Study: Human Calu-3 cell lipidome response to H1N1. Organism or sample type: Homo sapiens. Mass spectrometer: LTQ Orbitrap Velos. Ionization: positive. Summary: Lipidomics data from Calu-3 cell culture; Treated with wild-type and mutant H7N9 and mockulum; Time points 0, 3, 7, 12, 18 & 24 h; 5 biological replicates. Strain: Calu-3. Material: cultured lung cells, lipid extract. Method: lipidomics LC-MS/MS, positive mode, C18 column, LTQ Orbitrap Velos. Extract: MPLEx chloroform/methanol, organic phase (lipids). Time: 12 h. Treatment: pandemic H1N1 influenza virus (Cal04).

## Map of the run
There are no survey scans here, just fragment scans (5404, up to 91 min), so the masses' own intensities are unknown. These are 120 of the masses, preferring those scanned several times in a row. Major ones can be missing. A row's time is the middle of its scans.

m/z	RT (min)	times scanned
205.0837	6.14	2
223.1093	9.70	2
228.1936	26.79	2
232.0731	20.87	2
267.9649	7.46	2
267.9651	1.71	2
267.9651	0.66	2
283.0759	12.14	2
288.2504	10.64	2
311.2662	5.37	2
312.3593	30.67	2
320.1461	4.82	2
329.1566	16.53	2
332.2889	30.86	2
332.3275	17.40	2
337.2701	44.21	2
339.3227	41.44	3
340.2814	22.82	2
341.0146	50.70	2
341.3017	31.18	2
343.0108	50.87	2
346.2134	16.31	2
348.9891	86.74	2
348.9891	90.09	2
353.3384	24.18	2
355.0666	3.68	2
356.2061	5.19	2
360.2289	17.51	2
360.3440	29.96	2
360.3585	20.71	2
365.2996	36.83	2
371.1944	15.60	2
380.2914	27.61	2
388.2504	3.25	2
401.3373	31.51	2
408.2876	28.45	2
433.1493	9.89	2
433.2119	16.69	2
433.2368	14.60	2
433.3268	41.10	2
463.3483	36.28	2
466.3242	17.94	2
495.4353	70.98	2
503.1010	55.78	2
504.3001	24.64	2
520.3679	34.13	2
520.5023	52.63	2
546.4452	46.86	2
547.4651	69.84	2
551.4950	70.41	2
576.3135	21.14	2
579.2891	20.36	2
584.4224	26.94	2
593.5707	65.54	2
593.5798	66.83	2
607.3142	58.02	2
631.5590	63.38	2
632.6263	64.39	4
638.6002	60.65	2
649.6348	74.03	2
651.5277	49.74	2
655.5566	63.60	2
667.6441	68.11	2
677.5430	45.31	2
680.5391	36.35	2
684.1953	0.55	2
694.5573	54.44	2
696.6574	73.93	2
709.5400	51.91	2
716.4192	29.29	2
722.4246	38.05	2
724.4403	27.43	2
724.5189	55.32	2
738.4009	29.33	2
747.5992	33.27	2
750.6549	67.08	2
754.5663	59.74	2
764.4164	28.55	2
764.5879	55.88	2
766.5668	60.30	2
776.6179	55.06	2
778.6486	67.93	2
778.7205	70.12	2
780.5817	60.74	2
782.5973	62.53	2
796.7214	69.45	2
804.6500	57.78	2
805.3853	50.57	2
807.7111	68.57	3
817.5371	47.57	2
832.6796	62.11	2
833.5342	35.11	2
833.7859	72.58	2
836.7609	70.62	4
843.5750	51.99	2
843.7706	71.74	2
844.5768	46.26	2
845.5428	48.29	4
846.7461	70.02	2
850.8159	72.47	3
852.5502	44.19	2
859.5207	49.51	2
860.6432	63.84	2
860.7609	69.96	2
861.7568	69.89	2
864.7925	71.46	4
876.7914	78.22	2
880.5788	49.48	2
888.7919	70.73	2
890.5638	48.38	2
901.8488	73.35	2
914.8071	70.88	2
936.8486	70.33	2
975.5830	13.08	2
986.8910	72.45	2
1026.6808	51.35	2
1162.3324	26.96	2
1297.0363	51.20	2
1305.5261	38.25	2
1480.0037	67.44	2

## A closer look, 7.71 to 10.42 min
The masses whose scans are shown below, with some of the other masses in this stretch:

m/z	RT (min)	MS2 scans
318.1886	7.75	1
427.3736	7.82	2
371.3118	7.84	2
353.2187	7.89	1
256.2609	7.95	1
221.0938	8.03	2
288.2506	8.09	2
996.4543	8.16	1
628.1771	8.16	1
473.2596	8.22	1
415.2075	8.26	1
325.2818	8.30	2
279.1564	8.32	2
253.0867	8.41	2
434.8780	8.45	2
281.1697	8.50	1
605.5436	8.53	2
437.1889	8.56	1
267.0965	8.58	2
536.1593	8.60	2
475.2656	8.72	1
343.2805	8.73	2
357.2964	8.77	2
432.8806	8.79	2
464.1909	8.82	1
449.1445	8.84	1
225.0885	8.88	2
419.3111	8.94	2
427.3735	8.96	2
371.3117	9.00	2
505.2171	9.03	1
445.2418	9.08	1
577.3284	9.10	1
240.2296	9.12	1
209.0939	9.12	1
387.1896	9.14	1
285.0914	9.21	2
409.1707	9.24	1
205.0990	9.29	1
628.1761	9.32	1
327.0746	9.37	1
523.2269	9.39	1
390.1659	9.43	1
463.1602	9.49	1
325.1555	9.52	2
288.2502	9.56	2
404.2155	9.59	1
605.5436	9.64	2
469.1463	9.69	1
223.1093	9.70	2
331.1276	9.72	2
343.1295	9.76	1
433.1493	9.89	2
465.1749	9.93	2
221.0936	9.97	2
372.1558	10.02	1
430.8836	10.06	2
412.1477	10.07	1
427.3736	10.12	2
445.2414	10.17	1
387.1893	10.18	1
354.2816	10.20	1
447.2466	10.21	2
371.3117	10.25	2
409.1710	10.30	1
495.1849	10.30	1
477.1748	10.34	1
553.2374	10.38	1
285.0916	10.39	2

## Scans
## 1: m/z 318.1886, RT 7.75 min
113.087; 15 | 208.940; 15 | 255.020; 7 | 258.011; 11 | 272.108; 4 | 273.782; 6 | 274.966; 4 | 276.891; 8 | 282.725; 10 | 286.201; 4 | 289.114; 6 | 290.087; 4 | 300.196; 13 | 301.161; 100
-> Precursor loses NH3 to 301.161. Tentative formulas, best first: C15H28NO6+ 0.24.

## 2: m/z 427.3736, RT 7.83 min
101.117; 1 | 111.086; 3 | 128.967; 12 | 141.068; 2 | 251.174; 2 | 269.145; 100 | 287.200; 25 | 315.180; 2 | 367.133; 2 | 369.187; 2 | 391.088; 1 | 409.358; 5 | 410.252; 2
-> The ion is C26H51O4+. This scan alone may not settle the call. Some main peaks are unassigned, so the spectrum may be mixed.

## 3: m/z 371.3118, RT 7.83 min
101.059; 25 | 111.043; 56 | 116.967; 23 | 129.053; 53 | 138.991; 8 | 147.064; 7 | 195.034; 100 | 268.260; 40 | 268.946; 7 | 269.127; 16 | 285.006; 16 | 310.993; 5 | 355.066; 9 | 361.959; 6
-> The ion is C22H43O4+.

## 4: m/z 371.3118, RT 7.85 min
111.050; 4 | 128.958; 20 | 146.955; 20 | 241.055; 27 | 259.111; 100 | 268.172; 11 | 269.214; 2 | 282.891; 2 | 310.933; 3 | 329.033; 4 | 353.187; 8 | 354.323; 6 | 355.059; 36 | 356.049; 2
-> The ion is C22H43O4+. This scan alone may not settle the call. Some main peaks are unassigned, so the spectrum may be mixed.

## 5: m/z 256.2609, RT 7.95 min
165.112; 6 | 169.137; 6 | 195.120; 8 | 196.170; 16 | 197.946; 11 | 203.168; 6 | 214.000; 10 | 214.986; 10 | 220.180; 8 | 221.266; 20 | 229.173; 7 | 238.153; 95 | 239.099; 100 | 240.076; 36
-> Best ion formula, uncertain: C16H34NO+. Some main peaks are unassigned, so the spectrum may be mixed.

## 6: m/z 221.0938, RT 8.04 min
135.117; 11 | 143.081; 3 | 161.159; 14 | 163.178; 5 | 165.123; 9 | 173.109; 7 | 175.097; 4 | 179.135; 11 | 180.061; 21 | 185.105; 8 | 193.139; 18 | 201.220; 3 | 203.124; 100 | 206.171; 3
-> The ion is C16H13O+. This scan alone may not settle the call. Some main peaks are unassigned, so the spectrum may be mixed.

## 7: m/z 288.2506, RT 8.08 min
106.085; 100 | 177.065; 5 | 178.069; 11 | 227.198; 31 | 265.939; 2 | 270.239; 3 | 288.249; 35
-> [M+H]+ of C16H33NO3; probably Lauryl diethanolamide, CCCCCCCCCCCC(=O)N(CCO)CCO or a near isomer. Likely class: Fatty Acyls.
Possible structures for C16H33NO3 [M+H]+ (probability):
- Lauryl diethanolamide, CCCCCCCCCCCC(=O)N(CCO)CCO 0.43
- not listed 0.57
Peak formulas, by exact mass:
- m/z 288.249 precursor
- m/z 227.198 C14H27O2+
- m/z 106.085 C4H12NO2+

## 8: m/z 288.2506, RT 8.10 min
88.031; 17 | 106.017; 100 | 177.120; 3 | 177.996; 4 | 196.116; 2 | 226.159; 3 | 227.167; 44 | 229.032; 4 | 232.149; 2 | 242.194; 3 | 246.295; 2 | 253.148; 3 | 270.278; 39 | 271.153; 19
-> Best ion formula, uncertain: C16H34NO3+. Some main peaks are unassigned, so the spectrum may be mixed.

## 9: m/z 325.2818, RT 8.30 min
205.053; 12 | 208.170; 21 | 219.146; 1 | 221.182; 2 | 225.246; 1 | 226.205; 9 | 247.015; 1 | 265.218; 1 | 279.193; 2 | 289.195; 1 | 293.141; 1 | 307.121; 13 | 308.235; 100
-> Best ion formula, uncertain: C19H37N2O2+. Some main peaks are unassigned, so the spectrum may be mixed.

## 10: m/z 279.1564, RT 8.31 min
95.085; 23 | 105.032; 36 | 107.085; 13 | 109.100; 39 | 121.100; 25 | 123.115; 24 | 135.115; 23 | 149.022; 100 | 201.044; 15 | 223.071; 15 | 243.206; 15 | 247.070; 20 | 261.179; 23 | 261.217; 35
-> [M+H]+ of C16H22O4; a weak lead is Dibutyl phthalate, CCCCOC(=O)c1ccccc1C(=O)OCCCC or something close to it. Likely class: Benzene and substituted derivatives.
Possible structures for C16H22O4 [M+H]+ (probability):
- Dibutyl phthalate, CCCCOC(=O)c1ccccc1C(=O)OCCCC 0.10
- Octyl hydrogen phthalate, CCCCCCCCOC(=O)c1ccccc1C(=O)O 0.04
- not listed 0.86
Peak formulas, by exact mass:
- m/z 149.022 C8H5O3+
- m/z 135.115 C10H15+
- m/z 123.115 C9H15+
- m/z 121.100 C9H13+
- m/z 109.100 C8H13+
- m/z 107.085 C8H11+
- m/z 105.032 C7H5O+
- m/z 95.085 C7H11+

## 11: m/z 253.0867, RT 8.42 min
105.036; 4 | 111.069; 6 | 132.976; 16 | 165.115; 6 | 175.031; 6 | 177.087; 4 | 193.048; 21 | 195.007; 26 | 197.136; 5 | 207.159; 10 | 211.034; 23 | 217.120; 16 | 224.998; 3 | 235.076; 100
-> Precursor loses H2O to 235.076. Tentative formulas, best first: C13H17O3S+ 0.24.

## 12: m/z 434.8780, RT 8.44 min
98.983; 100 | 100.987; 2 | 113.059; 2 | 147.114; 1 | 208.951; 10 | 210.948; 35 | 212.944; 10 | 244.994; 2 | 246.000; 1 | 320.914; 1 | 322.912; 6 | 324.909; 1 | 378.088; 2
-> Reads as inorganic or metal-containing ion.

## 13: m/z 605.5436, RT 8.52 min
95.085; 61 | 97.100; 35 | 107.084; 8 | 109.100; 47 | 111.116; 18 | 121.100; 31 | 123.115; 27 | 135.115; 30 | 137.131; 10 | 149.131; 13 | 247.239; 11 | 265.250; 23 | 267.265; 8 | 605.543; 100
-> The ion is C39H73O4+. Likely class: Glycerolipids.
Peak formulas, by exact mass:
- m/z 605.543 precursor
- m/z 267.265 C18H35O+
- m/z 265.250 C18H33O+
- m/z 247.239 C18H31+
- m/z 149.131 C11H17+
- m/z 137.131 C10H17+
- m/z 135.115 C10H15+
- m/z 123.115 C9H15+
- m/z 121.100 C9H13+
- m/z 111.116 C8H15+
- m/z 109.100 C8H13+
- m/z 107.084 C8H11+
- m/z 97.100 C7H13+
- m/z 95.085 C7H11+

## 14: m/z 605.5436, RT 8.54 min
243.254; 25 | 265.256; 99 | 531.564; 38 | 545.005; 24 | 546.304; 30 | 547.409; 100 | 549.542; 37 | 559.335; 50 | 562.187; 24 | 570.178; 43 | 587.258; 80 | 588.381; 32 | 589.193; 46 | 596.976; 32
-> The ion is C39H73O4+. This scan alone may not settle the call. Some main peaks are unassigned, so the spectrum may be mixed.

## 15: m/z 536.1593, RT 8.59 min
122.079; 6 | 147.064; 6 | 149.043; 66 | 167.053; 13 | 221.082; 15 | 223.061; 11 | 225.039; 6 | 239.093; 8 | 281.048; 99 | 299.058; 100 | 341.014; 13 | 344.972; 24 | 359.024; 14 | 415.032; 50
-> Small ions: 149.043 C5H9O5+, 147.064 C6H11O4+, 122.079 C4H12NO3+.

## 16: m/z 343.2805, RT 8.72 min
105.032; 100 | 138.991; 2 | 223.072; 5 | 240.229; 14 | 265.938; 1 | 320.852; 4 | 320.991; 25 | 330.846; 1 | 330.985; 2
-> Tentative formulas, best first: C20H39O4+ 0.09.

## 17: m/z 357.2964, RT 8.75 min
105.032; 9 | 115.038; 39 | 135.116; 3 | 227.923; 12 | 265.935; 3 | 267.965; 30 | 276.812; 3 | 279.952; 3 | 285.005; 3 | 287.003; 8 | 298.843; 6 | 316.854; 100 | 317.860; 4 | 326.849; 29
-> Best ion formula, uncertain: C21H41O4+. Some main peaks are unassigned, so the spectrum may be mixed.

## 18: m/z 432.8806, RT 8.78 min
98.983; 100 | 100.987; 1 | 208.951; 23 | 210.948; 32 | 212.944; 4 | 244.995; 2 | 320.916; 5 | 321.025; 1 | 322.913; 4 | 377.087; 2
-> Reads as inorganic or metal-containing ion.

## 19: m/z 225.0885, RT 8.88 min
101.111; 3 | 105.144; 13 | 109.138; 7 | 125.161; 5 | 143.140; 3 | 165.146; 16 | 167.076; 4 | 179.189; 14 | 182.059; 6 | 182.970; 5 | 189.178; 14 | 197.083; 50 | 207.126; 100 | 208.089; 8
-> The ion is C15H13O2+. This scan alone may not settle the call. Some main peaks are unassigned, so the spectrum may be mixed.

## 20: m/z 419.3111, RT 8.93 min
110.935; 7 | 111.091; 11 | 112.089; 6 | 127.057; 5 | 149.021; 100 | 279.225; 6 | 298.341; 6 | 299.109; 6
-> Small ions: 149.021 C8H5O3+. Tentative formulas, best first: C26H43O4+ 0.32.

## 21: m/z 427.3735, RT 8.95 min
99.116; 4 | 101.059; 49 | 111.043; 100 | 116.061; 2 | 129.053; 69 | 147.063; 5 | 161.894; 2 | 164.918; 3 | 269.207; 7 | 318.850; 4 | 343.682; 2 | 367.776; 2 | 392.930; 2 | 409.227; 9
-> C26H51O4+; most likely C26H50O4 as [M+H]+. No structure assigned. Likely class: Fatty Acyls.
Possible structures for C26H50O4 [M+H]+ (probability):
- bis(8-methylnonyl) hexanedioate, CC(C)CCCCCCCOC(=O)CCCCC(=O)OCCCCCCCC(C)C 0.21
- didecyl hexanedioate, CCCCCCCCCCOC(=O)CCCCC(=O)OCCCCCCCCCC 0.08
- bis(5-methyl-2-propan-2-ylhexyl) hexanedioate, CC(C)CCC(COC(=O)CCCCC(=O)OCC(CCC(C)C)C(C)C)C(C)C 0.03
- not listed 0.68
Peak formulas, by exact mass:
- m/z 147.063 C6H11O4+
- m/z 129.053 C6H9O3+
- m/z 111.043 C6H7O2+
- m/z 101.059 C5H9O2+
- m/z 99.116 C7H15+

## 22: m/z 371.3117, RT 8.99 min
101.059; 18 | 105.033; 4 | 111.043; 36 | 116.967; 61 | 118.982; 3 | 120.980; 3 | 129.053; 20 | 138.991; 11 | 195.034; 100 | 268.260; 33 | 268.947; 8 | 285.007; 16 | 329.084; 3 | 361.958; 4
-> The ion is C22H43O4+. Some main peaks are unassigned, so the spectrum may be mixed.

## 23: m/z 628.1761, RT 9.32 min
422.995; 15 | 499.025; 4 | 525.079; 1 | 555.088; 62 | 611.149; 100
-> Precursor loses NH3 to 611.149. Tentative formulas, best first: C34H30NO11+ 0.48; C22H34N3O18+ 0.46.

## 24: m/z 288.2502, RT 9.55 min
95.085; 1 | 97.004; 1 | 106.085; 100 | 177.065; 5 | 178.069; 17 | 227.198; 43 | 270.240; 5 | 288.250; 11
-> [M+H]+ of C16H33NO3; probably Lauryl diethanolamide, CCCCCCCCCCCC(=O)N(CCO)CCO or a near isomer. Likely class: Fatty Acyls.
Possible structures for C16H33NO3 [M+H]+ (probability):
- Lauryl diethanolamide, CCCCCCCCCCCC(=O)N(CCO)CCO 0.43
- not listed 0.57
Peak formulas, by exact mass:
- m/z 288.250 precursor
- m/z 270.240 C16H32NO2+
- m/z 227.198 C14H27O2+
- m/z 106.085 C4H12NO2+

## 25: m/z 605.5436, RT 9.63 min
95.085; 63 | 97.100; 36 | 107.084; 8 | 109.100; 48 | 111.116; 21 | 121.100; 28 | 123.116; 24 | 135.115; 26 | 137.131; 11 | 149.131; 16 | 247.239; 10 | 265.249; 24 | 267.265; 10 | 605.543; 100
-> The ion is C39H73O4+. Likely class: Glycerolipids.
Peak formulas, by exact mass:
- m/z 605.543 precursor
- m/z 267.265 C18H35O+
- m/z 265.249 C18H33O+
- m/z 247.239 C18H31+
- m/z 149.131 C11H17+
- m/z 137.131 C10H17+
- m/z 135.115 C10H15+
- m/z 123.116 C9H15+
- m/z 121.100 C9H13+
- m/z 111.116 C8H15+
- m/z 109.100 C8H13+
- m/z 107.084 C8H11+
- m/z 97.100 C7H13+
- m/z 95.085 C7H11+

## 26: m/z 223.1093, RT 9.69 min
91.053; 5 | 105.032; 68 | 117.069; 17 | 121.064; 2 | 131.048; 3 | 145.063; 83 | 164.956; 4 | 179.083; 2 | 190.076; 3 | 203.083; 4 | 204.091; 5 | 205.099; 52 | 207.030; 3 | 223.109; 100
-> C16H15O+; most likely C16H14O as [M+H]+. No structure assigned.
Possible structures for C16H14O [M+H]+ (probability):
- Dypnone, CC(=CC(=O)c1ccccc1)c1ccccc1 0.27
- 2-methyl-1,3-diphenylprop-2-en-1-one, CC(=Cc1ccccc1)C(=O)c1ccccc1 0.04
- not listed 0.69
Peak formulas, by exact mass:
- m/z 223.109 precursor
- m/z 205.099 C16H13+
- m/z 145.063 C10H9O+
- m/z 117.069 C9H9+
- m/z 105.032 C7H5O+
- m/z 91.053 C7H7+

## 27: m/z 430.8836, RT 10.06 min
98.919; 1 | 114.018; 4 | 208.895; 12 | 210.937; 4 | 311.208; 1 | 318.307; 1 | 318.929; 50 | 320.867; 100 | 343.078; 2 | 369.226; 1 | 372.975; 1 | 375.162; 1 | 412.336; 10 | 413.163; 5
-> Reads as inorganic or metal-containing ion. This scan alone may not settle the call.

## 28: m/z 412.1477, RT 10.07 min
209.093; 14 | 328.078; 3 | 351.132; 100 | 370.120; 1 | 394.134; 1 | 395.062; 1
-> Unknown.

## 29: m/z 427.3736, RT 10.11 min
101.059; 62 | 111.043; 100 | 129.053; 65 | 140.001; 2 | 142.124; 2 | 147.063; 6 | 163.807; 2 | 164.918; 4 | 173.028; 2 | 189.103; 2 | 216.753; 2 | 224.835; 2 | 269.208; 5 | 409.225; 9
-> C26H51O4+; most likely C26H50O4 as [M+H]+. No structure assigned. Likely class: Fatty Acyls.
Possible structures for C26H50O4 [M+H]+ (probability):
- bis(8-methylnonyl) hexanedioate, CC(C)CCCCCCCOC(=O)CCCCC(=O)OCCCCCCCC(C)C 0.21
- didecyl hexanedioate, CCCCCCCCCCOC(=O)CCCCC(=O)OCCCCCCCCCC 0.08
- bis(5-methyl-2-propan-2-ylhexyl) hexanedioate, CC(C)CCC(COC(=O)CCCCC(=O)OCC(CCC(C)C)C(C)C)C(C)C 0.03
- not listed 0.68
Peak formulas, by exact mass:
- m/z 269.208 C16H29O3+
- m/z 147.063 C6H11O4+
- m/z 129.053 C6H9O3+
- m/z 111.043 C6H7O2+
- m/z 101.059 C5H9O2+

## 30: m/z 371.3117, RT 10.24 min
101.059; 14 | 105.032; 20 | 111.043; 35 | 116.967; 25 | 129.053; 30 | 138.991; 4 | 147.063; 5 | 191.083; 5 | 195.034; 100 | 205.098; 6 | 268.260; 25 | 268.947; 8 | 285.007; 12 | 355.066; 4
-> The ion is C22H43O4+. Some main peaks are unassigned, so the spectrum may be mixed.

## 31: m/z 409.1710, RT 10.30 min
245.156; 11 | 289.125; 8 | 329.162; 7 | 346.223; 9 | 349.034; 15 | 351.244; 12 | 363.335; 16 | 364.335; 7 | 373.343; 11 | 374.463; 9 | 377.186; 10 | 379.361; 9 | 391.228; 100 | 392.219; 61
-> Best ion formula, uncertain: C21H26N2NaO5+. Another ion of the same compound would help confirm this. Some main peaks are unassigned, so the spectrum may be mixed.

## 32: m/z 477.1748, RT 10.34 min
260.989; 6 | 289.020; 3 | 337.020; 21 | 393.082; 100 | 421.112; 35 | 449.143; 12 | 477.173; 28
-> Precursor loses C2H4 to 449.143, C4H8 to 421.112.

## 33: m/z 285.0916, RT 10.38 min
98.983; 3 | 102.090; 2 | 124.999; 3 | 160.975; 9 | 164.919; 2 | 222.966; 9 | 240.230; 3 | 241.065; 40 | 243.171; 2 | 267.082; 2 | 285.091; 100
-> Tentative formulas, best first: C11H18NaO7+ 0.59; C17H17O2S+ 0.19. Top candidate: [M+Na]+ of C11H18O7.

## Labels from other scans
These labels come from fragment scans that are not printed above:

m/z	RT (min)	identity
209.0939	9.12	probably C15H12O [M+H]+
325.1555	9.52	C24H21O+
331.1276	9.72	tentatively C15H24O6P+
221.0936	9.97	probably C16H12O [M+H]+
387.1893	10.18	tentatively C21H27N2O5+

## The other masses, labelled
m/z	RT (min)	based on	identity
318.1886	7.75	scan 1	unknown
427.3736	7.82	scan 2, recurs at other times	probably C26H51O4+ (the spectrum may be mixed) (perhaps background, or a peak's tail)
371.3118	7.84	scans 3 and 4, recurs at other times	probably C22H43O4+ (perhaps background, or a peak's tail)
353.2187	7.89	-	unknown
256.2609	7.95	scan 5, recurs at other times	tentatively C16H34NO+ (the spectrum may be mixed) (perhaps background, or a peak's tail)
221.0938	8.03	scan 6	probably C16H13O+ (the spectrum may be mixed)
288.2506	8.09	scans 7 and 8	likely Lauryl diethanolamide or an isomer, C16H33NO3 [M+H]+, usually a lab contaminant
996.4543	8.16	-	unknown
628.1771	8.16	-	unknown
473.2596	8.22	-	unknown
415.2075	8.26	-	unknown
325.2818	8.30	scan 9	tentatively C19H37N2O2+ (the spectrum may be mixed)
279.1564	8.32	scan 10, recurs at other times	tentatively Dibutyl phthalate or an isomer, C16H22O4 [M+H]+, usually a lab contaminant (perhaps background, or a peak's tail)
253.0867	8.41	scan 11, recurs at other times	unknown (perhaps background, or a peak's tail)
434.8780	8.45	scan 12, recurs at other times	probably an inorganic or metal-containing ion (perhaps background, or a peak's tail)
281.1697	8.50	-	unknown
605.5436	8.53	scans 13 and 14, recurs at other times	C39H73O4+ (perhaps background, or a peak's tail)
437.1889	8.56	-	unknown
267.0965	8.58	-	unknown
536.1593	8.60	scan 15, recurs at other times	unknown (perhaps background, or a peak's tail)
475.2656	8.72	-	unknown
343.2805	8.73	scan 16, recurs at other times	unknown (perhaps background, or a peak's tail)
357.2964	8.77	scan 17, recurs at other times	tentatively C21H41O4+ (the spectrum may be mixed) (perhaps background, or a peak's tail)
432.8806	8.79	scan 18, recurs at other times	probably an inorganic or metal-containing ion (perhaps background, or a peak's tail)
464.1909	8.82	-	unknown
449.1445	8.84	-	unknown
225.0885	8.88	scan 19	probably C15H13O2+ (the spectrum may be mixed)
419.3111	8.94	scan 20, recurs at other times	unknown (perhaps background, or a peak's tail)
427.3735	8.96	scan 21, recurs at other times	probably C26H50O4 [M+H]+ (perhaps background, or a peak's tail)
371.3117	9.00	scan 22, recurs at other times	probably C22H43O4+ (the spectrum may be mixed) (perhaps background, or a peak's tail)
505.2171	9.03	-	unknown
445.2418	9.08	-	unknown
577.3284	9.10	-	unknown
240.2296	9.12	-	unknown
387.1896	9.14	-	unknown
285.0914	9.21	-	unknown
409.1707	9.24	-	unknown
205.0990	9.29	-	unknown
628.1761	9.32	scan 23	unknown
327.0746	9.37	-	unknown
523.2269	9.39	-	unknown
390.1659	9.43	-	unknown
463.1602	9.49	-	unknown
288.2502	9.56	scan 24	likely Lauryl diethanolamide or an isomer, C16H33NO3 [M+H]+, usually a lab contaminant
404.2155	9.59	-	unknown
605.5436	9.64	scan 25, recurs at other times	C39H73O4+ (perhaps background, or a peak's tail)
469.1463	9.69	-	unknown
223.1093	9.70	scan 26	probably C16H14O [M+H]+
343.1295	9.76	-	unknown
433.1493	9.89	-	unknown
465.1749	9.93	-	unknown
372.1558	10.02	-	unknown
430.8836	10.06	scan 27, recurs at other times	probably an inorganic or metal-containing ion (perhaps background, or a peak's tail)
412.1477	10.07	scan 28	unknown
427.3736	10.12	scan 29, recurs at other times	probably C26H50O4 [M+H]+ (perhaps background, or a peak's tail)
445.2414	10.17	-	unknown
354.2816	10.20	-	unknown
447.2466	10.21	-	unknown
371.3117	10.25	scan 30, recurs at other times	probably C22H43O4+ (the spectrum may be mixed) (perhaps background, or a peak's tail)
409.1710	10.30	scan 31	tentatively C21H26N2NaO5+ (the spectrum may be mixed)
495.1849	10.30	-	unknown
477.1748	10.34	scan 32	unknown
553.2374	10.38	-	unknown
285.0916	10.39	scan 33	unknown